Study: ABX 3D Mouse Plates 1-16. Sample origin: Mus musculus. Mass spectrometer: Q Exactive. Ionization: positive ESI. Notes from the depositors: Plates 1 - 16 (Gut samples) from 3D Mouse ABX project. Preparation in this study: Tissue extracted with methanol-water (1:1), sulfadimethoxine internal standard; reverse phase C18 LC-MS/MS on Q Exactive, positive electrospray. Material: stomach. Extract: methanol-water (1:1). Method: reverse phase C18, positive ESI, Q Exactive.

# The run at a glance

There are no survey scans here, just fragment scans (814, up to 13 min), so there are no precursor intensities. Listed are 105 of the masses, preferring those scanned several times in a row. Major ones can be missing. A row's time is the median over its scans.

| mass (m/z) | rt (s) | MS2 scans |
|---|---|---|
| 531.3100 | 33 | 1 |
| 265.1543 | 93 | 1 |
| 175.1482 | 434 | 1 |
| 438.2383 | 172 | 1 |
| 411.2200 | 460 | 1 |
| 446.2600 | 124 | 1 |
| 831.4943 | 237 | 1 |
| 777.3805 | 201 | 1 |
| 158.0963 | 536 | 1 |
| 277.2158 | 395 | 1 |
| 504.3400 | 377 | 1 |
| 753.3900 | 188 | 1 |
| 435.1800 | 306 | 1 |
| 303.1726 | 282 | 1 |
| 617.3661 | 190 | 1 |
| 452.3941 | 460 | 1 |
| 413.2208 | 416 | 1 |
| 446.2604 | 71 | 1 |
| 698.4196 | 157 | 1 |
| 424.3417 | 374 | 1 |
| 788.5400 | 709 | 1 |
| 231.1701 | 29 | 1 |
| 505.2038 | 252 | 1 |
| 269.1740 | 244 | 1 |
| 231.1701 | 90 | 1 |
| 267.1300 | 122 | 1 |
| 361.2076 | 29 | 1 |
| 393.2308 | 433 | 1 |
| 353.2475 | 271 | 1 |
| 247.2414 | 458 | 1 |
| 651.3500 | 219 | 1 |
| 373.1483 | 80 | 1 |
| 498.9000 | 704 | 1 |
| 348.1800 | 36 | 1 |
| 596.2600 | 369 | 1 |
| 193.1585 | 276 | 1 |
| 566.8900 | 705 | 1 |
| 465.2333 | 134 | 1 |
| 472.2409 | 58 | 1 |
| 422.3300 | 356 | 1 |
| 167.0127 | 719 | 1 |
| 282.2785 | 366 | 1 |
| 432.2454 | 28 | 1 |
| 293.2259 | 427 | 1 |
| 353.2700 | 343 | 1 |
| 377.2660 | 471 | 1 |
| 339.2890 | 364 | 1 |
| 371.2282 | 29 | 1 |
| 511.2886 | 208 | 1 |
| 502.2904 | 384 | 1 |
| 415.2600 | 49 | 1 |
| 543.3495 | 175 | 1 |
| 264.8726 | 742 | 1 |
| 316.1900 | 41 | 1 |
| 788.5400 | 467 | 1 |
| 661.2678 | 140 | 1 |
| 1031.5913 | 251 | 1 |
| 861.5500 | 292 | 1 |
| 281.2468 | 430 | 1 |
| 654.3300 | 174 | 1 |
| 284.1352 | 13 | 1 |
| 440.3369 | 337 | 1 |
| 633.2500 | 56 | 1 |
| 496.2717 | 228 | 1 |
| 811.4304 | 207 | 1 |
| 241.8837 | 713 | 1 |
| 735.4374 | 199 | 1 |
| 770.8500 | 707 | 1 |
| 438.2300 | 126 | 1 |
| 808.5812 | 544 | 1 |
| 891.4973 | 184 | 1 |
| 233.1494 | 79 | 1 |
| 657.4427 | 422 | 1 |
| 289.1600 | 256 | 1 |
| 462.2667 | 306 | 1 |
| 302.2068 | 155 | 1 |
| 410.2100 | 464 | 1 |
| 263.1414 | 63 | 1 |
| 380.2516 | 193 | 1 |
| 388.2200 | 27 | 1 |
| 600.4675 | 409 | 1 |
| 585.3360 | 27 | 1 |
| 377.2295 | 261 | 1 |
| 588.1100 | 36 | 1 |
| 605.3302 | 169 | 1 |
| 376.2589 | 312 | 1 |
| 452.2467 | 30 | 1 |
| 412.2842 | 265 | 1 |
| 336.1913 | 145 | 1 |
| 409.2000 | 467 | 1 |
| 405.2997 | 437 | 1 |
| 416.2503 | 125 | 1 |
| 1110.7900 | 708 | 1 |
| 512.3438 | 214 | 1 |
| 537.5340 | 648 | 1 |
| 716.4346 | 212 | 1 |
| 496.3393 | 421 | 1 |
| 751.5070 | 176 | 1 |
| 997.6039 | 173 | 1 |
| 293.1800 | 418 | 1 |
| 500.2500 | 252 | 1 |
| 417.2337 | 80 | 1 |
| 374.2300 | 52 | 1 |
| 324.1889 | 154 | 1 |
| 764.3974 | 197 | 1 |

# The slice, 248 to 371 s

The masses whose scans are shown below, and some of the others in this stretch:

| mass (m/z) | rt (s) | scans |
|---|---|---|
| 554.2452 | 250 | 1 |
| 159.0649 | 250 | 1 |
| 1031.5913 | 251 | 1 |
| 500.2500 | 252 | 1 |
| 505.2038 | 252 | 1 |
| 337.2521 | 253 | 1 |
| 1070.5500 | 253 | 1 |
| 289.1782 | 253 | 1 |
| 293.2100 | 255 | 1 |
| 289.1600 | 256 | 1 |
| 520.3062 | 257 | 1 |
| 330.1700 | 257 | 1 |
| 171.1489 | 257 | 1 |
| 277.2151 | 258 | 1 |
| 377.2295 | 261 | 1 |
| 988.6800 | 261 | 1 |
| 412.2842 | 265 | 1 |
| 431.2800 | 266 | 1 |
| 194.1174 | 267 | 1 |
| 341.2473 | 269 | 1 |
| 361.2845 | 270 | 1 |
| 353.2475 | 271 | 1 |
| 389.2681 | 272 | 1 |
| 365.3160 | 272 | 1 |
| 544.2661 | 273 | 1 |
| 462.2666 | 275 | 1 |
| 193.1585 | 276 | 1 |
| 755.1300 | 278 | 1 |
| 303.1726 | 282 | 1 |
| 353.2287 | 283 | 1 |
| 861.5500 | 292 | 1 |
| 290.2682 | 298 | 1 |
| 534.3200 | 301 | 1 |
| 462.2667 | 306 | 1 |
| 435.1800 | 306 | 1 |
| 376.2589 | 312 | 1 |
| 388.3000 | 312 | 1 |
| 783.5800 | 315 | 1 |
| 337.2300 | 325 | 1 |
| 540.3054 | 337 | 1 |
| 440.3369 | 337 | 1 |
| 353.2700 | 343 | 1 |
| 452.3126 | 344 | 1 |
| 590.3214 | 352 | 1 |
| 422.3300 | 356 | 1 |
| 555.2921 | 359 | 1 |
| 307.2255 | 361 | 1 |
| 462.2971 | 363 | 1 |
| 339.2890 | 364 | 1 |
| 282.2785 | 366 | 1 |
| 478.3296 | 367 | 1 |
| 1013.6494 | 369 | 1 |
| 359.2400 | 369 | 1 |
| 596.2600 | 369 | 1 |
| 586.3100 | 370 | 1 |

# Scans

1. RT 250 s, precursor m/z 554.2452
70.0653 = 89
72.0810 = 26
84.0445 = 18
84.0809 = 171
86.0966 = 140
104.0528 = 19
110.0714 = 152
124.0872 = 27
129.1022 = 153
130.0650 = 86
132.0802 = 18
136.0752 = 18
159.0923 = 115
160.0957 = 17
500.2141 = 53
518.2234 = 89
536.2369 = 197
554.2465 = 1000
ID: Candidate ion formulas, none certain: C24H36N5O10+, score 0.17. Mass differences fit 2 H2O to 518.2234, 3 H2O to 500.2141. Fragments with one fitting formula: 132.0802 C9H10N+, 130.0650 C9H8N+, 124.0872 C6H10N3+, 110.0714 C5H8N3+, 86.0966 C5H12N+, 84.0809 C5H10N+, 84.0445 C4H6NO+, 72.0810 C4H10N+, 70.0653 C4H8N+. Often a marker: 130.0650 (indole methylene), 110.0714 (histidine immonium), 86.0966 (leucine or isoleucine immonium); isomers are possible.

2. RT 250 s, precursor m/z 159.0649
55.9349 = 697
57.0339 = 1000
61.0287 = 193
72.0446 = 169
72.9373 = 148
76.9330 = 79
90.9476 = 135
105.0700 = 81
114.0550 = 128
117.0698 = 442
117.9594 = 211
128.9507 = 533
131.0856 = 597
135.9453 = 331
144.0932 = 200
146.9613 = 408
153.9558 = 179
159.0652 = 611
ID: Likely formula C7H10O4 ([M+H]+, ion C7H11O4+).

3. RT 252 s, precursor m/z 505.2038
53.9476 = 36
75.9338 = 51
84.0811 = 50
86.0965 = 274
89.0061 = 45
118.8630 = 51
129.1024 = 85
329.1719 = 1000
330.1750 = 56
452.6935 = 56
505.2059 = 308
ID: Mass differences fit C6H8O6 to 329.1719. Fragments with one fitting formula: 86.0965 C5H12N+. Often a marker: 86.0965 (leucine or isoleucine immonium); isomers are possible.

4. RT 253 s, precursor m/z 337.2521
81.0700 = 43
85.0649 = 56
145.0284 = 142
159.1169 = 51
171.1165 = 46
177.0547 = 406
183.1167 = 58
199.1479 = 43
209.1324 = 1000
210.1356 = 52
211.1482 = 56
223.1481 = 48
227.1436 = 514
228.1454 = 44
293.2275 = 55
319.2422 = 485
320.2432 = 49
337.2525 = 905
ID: Best ion formula, uncertain: C24H33O+. This scan alone may not settle the call.
Peaks:
337.2525 C24H33O+ (precursor)
319.2422 C24H31+
227.1436 C16H19O+
223.1481 C17H19+
211.1482 C16H19+
209.1324 C16H17+
199.1479 C15H19+
183.1167 C14H15+
171.1165 C13H15+
159.1169 C12H15+
85.0649 C5H9O+
81.0700 C6H9+

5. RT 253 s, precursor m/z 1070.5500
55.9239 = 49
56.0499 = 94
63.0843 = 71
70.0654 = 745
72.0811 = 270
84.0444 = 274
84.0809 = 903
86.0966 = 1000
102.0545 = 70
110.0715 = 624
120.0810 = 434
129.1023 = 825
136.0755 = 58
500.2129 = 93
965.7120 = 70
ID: Fragments with one fitting formula: 136.0755 C8H10NO+, 120.0810 C8H10N+, 110.0715 C5H8N3+, 102.0545 C4H8NO2+, 86.0966 C5H12N+, 84.0809 C5H10N+, 84.0444 C4H6NO+, 72.0811 C4H10N+, 70.0654 C4H8N+, 56.0499 C3H6N+. Often a marker: 120.0810 (phenylalanine immonium), 110.0715 (histidine immonium), 86.0966 (leucine or isoleucine immonium); isomers are possible.

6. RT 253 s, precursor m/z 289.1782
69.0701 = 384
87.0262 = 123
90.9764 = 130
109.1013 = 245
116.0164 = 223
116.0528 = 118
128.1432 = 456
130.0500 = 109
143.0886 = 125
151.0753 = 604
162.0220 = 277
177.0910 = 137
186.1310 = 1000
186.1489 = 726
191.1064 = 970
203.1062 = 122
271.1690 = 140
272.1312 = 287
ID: Ion formula C18H25O3+; adduct and structure open. This scan alone may not settle the call. Much of the strong signal is not assigned to this ion.

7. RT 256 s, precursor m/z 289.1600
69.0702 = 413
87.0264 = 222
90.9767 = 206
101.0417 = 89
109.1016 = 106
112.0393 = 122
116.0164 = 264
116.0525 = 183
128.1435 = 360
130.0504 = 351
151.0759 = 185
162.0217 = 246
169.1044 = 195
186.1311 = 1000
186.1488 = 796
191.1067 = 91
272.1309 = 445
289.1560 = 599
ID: Fragments with one fitting formula: 130.0504 C5H8NO3+, 128.1435 C8H18N+, 112.0393 C5H6NO2+, 109.1016 C8H13+, 69.0702 C5H9+.

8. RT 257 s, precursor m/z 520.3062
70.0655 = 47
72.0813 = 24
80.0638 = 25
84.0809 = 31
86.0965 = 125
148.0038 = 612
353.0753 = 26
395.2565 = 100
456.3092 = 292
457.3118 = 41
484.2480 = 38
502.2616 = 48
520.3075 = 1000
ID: Likely formula C27H47NO5S ([M+Na]+, ion C27H47NNaO5S+).
Peaks:
520.3075 C27H47NNaO5S+ (precursor)
456.3092 C26H43NNaO4+
86.0965 C5H12N+
84.0809 C5H10N+
70.0655 C4H8N+
Possible structures for C27H47NO5S [M+Na]+ (probability):
CC1CCC2(C)C(C1)CC(O)C1C2CCC2(C)C(C(C)CCC(=O)NCCS(=O)(=O)O)CCC12, p=0.08
CC(CCC(=O)NCCS(=O)(=O)O)C1CCC2C1(C)CCC1C3(C)CCCCC3CC(O)C12C, p=0.07
COC1CCC2(C)C(CCC3C2CCC2(C)C(C(C)CCC(=O)NCCS(=O)(=O)O)CCC32)C1 (in silico), p=0.07
CC(CCCC(=O)NCCS(=O)(=O)O)C1CCC2C3CCC4CC(O)CCC4(C)C3CCC12C (in silico), p=0.04
CC(CC(C)C1CCC2C3CCC4CC(O)CCC4(C)C3CCC12C)C(=O)NCCS(=O)(=O)O, p=0.04
other, p=0.70

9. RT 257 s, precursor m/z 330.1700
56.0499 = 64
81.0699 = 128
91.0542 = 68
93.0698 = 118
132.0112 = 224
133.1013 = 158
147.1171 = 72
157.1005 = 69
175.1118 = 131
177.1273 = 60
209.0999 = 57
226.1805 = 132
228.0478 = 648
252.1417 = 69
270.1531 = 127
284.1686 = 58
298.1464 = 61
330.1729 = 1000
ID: Fragments with one fitting formula: 147.1171 C11H15+, 133.1013 C10H13+, 93.0698 C7H9+, 91.0542 C7H7+, 81.0699 C6H9+, 56.0499 C3H6N+.

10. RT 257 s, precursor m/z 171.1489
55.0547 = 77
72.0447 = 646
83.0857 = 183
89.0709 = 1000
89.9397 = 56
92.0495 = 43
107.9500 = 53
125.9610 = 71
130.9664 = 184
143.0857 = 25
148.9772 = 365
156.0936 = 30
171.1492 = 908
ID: Tentatively 3-Cyclohexyl-1,1-dimethylurea, CN(C)C(=O)NC1CCCCC1 or a related isomer (C9H18N2O, [M+H]+).
Peaks:
171.1492 C9H19N2O+ (precursor)
92.0495 C6H6N+
89.0709 C3H9N2O+
83.0857 C6H11+
72.0447 C3H6NO+
55.0547 C4H7+
Possible structures for C9H18N2O [M+H]+ (probability):
3-Cyclohexyl-1,1-dimethylurea, CN(C)C(=O)NC1CCCCC1, p=0.35
other, p=0.65

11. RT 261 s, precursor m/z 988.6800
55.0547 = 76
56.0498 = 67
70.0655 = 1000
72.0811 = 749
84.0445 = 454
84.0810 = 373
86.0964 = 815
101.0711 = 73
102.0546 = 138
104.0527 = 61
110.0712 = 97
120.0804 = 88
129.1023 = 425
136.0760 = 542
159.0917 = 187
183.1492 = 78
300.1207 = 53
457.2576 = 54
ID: Fragments with one fitting formula: 159.0917 C10H11N2+, 136.0760 C8H10NO+, 120.0804 C8H10N+, 110.0712 C5H8N3+, 102.0546 C4H8NO2+, 101.0711 C4H9N2O+, 86.0964 C5H12N+, 84.0810 C5H10N+, 84.0445 C4H6NO+, 72.0811 C4H10N+, 70.0655 C4H8N+, 56.0498 C3H6N+, 55.0547 C4H7+. Often a marker: 159.0917 (tryptophan immonium), 136.0760 (tyrosine immonium), 86.0964 (leucine or isoleucine immonium); isomers are possible.

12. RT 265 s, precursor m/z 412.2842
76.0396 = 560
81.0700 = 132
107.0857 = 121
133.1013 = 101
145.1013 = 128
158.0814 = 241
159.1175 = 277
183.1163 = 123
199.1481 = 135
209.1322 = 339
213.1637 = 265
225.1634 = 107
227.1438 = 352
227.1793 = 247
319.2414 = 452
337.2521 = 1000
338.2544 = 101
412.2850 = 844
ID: Likely formula C26H41NO5 ([M+H-2H2O]+, ion C26H38NO3+).
Peaks:
412.2850 C26H38NO3+ (precursor)
337.2521 C24H33O+
319.2414 C24H31+
227.1793 C17H23+
227.1438 C16H19O+
225.1634 C17H21+
213.1637 C16H21+
209.1322 C16H17+
199.1481 C15H19+
183.1163 C14H15+
159.1175 C12H15+
158.0814 C7H12NO3+
145.1013 C11H13+
133.1013 C10H13+
107.0857 C8H11+
81.0700 C6H9+
76.0396 C2H6NO2+

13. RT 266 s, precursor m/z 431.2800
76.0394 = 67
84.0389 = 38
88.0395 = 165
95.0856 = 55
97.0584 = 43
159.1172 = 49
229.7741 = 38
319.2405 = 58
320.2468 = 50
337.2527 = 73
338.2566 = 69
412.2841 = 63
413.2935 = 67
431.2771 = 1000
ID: Comes out with scan 12, and the two masses fit one molecule, C26H41NO5, as [M+H-2H2O]+ there and [M+H-NH3]+ here. From this scan alone: Fragments with one fitting formula: 159.1172 C12H15+, 95.0856 C7H11+, 88.0395 C3H6NO2+, 76.0394 C2H6NO2+.

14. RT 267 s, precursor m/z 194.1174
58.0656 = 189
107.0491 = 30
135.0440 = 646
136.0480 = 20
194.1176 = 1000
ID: [M]+ of C11H16NO2; best candidate, uncertain: (4-carboxyphenyl)methyl-trimethylazanium, C[N+](C)(C)Cc1ccc(C(=O)O)cc1.
Peaks:
194.1176 C11H16NO2+ (precursor)
135.0440 C8H7O2+
107.0491 C7H7O+
58.0656 C3H8N+
Possible structures for C11H16NO2 [M]+ (probability):
(4-carboxyphenyl)methyl-trimethylazanium, C[N+](C)(C)Cc1ccc(C(=O)O)cc1, p=0.58
(3-carboxyphenyl)methyl-trimethylazanium, C[N+](C)(C)Cc1cccc(C(=O)O)c1, p=0.06
other, p=0.36

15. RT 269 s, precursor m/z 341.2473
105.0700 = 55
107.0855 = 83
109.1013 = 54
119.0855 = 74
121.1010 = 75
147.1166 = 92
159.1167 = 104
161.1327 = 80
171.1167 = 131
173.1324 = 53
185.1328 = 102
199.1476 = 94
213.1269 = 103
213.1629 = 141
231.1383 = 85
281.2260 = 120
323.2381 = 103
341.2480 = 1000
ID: Likely formula C23H36O4 ([M+H-2H2O]+, ion C23H33O2+). Class: Steroids and steroid derivatives.
Peaks:
341.2480 C23H33O2+ (precursor)
323.2381 C23H31O+
281.2260 C21H29+
231.1383 C15H19O2+
213.1629 C16H21+
213.1269 C15H17O+
199.1476 C15H19+
185.1328 C14H17+
173.1324 C13H17+
171.1167 C13H15+
161.1327 C12H17+
159.1167 C12H15+
147.1166 C11H15+
121.1010 C9H13+
119.0855 C9H11+
109.1013 C8H13+
107.0855 C8H11+
105.0700 C8H9+
Possible structures for C23H36O4 [M+H-2H2O]+ (probability):
CC(CC(=O)O)C1CCC2C3C=CC4CC(O)CCC4(C)C3CC(O)C12C, p=0.08
CC(CC(=O)O)C1C=CC2C3C(O)CC4CC(O)CCC4(C)C3CCC12C (in silico), p=0.03
other, p=0.89

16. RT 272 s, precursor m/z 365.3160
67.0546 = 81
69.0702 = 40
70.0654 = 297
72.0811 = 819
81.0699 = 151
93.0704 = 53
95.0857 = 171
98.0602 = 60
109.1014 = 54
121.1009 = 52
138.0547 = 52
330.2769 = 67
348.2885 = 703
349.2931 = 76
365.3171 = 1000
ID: A weak lead: FA 18:3;O amide of putrescine, C22H40N2O2, [M+H]+.
Peaks:
365.3171 C22H41N2O2+ (precursor)
348.2885 C22H38NO2+
138.0547 C7H8NO2+
121.1009 C9H13+
109.1014 C8H13+
98.0602 C5H8NO+
95.0857 C7H11+
93.0704 C7H9+
81.0699 C6H9+
72.0811 C4H10N+
70.0654 C4H8N+
69.0702 C5H9+
67.0546 C5H7+

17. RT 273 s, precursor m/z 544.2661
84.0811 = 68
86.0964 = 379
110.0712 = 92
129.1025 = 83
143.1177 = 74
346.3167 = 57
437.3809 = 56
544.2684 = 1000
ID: Fragments with one fitting formula: 143.1177 C7H15N2O+, 110.0712 C5H8N3+, 86.0964 C5H12N+, 84.0811 C5H10N+. Often a marker: 110.0712 (histidine immonium), 86.0964 (leucine or isoleucine immonium), 84.0811 (lysine or pipecolate immonium); isomers are possible.

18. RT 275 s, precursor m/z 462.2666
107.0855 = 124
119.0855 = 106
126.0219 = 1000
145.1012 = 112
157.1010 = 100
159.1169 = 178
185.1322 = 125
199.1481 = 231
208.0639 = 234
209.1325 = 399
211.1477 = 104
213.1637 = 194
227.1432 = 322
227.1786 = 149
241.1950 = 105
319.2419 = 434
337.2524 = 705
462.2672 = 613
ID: Best ion formula, uncertain: C26H40NO4S+.
Peaks:
462.2672 C26H40NO4S+ (precursor)
337.2524 C24H33O+
319.2419 C24H31+
241.1950 C18H25+
227.1786 C17H23+
227.1432 C16H19O+
213.1637 C16H21+
211.1477 C16H19+
209.1325 C16H17+
208.0639 C7H14NO4S+
199.1481 C15H19+
185.1322 C14H17+
159.1169 C12H15+
157.1010 C12H13+
145.1012 C11H13+
126.0219 C2H8NO3S+
119.0855 C9H11+
107.0855 C8H11+

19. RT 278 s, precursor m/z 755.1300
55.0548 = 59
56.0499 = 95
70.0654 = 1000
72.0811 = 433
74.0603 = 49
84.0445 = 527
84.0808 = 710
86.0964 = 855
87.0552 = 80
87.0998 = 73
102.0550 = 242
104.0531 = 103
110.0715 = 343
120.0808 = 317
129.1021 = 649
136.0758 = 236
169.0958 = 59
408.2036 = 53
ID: Fragments with one fitting formula: 136.0758 C8H10NO+, 120.0808 C8H10N+, 110.0715 C5H8N3+, 102.0550 C4H8NO2+, 87.0552 C3H7N2O+, 86.0964 C5H12N+, 84.0808 C5H10N+, 84.0445 C4H6NO+, 72.0811 C4H10N+, 70.0654 C4H8N+, 56.0499 C3H6N+, 55.0548 C4H7+. Often a marker: 136.0758 (tyrosine immonium), 120.0808 (phenylalanine immonium), 110.0715 (histidine immonium); isomers are possible.

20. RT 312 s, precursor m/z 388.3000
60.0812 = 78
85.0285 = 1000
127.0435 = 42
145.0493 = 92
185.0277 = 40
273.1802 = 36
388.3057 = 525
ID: Fragments with one fitting formula: 85.0285 C4H5O2+, 60.0812 C3H10N+. Often a marker: 85.0285 (the acylcarnitine marker); isomers are possible.

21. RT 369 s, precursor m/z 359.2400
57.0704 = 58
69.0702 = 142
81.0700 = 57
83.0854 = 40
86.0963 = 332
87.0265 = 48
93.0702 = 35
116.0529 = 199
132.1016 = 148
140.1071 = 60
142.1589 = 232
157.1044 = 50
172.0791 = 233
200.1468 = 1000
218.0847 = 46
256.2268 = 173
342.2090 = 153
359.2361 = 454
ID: Fragments with one fitting formula: 142.1589 C9H20N+, 140.1071 C8H14NO+, 132.1016 C6H14NO2+, 86.0963 C5H12N+, 81.0700 C6H9+, 69.0702 C5H9+, 57.0704 C4H9+. Often a marker: 86.0963 (leucine or isoleucine immonium); isomers are possible.

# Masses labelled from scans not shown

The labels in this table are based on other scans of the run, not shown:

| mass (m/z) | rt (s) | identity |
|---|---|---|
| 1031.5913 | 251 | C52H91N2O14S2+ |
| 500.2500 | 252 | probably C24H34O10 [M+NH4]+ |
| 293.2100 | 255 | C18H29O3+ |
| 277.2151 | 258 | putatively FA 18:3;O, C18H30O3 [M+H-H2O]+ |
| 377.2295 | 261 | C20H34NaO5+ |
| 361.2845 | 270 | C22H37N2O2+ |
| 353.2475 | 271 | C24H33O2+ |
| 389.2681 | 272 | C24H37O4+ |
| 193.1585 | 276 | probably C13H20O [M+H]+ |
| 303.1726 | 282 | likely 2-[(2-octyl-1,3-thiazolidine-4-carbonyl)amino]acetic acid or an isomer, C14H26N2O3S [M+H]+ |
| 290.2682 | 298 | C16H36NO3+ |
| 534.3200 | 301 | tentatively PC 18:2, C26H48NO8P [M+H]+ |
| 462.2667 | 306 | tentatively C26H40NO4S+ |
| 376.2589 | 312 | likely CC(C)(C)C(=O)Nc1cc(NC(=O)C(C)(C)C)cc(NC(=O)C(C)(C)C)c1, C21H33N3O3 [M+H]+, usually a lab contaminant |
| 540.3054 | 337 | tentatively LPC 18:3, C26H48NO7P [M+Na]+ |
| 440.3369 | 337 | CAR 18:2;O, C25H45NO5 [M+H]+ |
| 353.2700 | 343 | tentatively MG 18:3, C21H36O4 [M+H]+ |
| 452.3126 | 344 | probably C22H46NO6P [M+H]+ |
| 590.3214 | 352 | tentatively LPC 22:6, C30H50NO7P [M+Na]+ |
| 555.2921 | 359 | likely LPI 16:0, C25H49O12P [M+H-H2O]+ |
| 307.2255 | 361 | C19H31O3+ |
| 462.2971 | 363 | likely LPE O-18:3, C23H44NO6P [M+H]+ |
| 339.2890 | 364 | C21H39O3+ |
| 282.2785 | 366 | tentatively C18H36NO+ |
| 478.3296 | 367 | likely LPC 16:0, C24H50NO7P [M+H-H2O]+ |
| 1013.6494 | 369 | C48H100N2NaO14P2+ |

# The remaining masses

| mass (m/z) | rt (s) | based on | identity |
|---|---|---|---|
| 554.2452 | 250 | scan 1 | unknown |
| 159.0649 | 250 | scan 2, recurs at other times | probably C7H10O4 [M+H]+ (perhaps background, or a peak's tail) |
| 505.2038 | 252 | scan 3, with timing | probably [M+Na]+ of the molecule that gives 500.2500 (C24H34O10) |
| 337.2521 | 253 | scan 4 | tentatively C24H33O+ |
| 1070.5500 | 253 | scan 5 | unknown |
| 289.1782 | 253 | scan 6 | probably C18H25O3+ (the spectrum may be mixed) |
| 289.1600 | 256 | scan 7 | unknown |
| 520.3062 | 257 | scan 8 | probably C27H47NO5S [M+Na]+ |
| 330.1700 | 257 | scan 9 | unknown |
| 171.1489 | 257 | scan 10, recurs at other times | tentatively 3-Cyclohexyl-1,1-dimethylurea or an isomer, C9H18N2O [M+H]+ (perhaps background, or a peak's tail) |
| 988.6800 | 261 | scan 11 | unknown |
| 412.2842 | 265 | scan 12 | probably C26H41NO5 [M+H-2H2O]+ |
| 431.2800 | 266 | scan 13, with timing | probably [M+H-NH3]+ of the molecule that gives 412.2842 (C26H41NO5) |
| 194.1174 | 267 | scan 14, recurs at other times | tentatively (4-carboxyphenyl)methyl-trimethylazanium, C11H16NO2 [M]+, usually a lab contaminant (perhaps background, or a peak's tail) |
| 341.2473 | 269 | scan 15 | probably C23H36O4 [M+H-2H2O]+ |
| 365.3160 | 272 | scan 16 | tentatively FA 18:3;O amide of putrescine, C22H40N2O2 [M+H]+ |
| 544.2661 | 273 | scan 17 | unknown |
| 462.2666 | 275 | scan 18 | tentatively C26H40NO4S+ |
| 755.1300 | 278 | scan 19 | unknown |
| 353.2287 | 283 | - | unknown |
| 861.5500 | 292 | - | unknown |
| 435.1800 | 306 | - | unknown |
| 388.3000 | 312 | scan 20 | unknown |
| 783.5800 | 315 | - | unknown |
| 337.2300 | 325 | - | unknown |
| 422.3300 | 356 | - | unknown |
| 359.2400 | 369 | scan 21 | unknown |
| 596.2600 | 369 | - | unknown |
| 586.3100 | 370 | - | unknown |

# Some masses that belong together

- At 252 s, 2 masses probably come from one molecule, C24H34O10: 500.2500 [M+NH4]+ and 505.2038 [M+Na]+.
- At 265 s, 2 masses probably come from one molecule, C26H41NO5: 412.2842 [M+H-2H2O]+ and 431.2800 [M+H-NH3]+.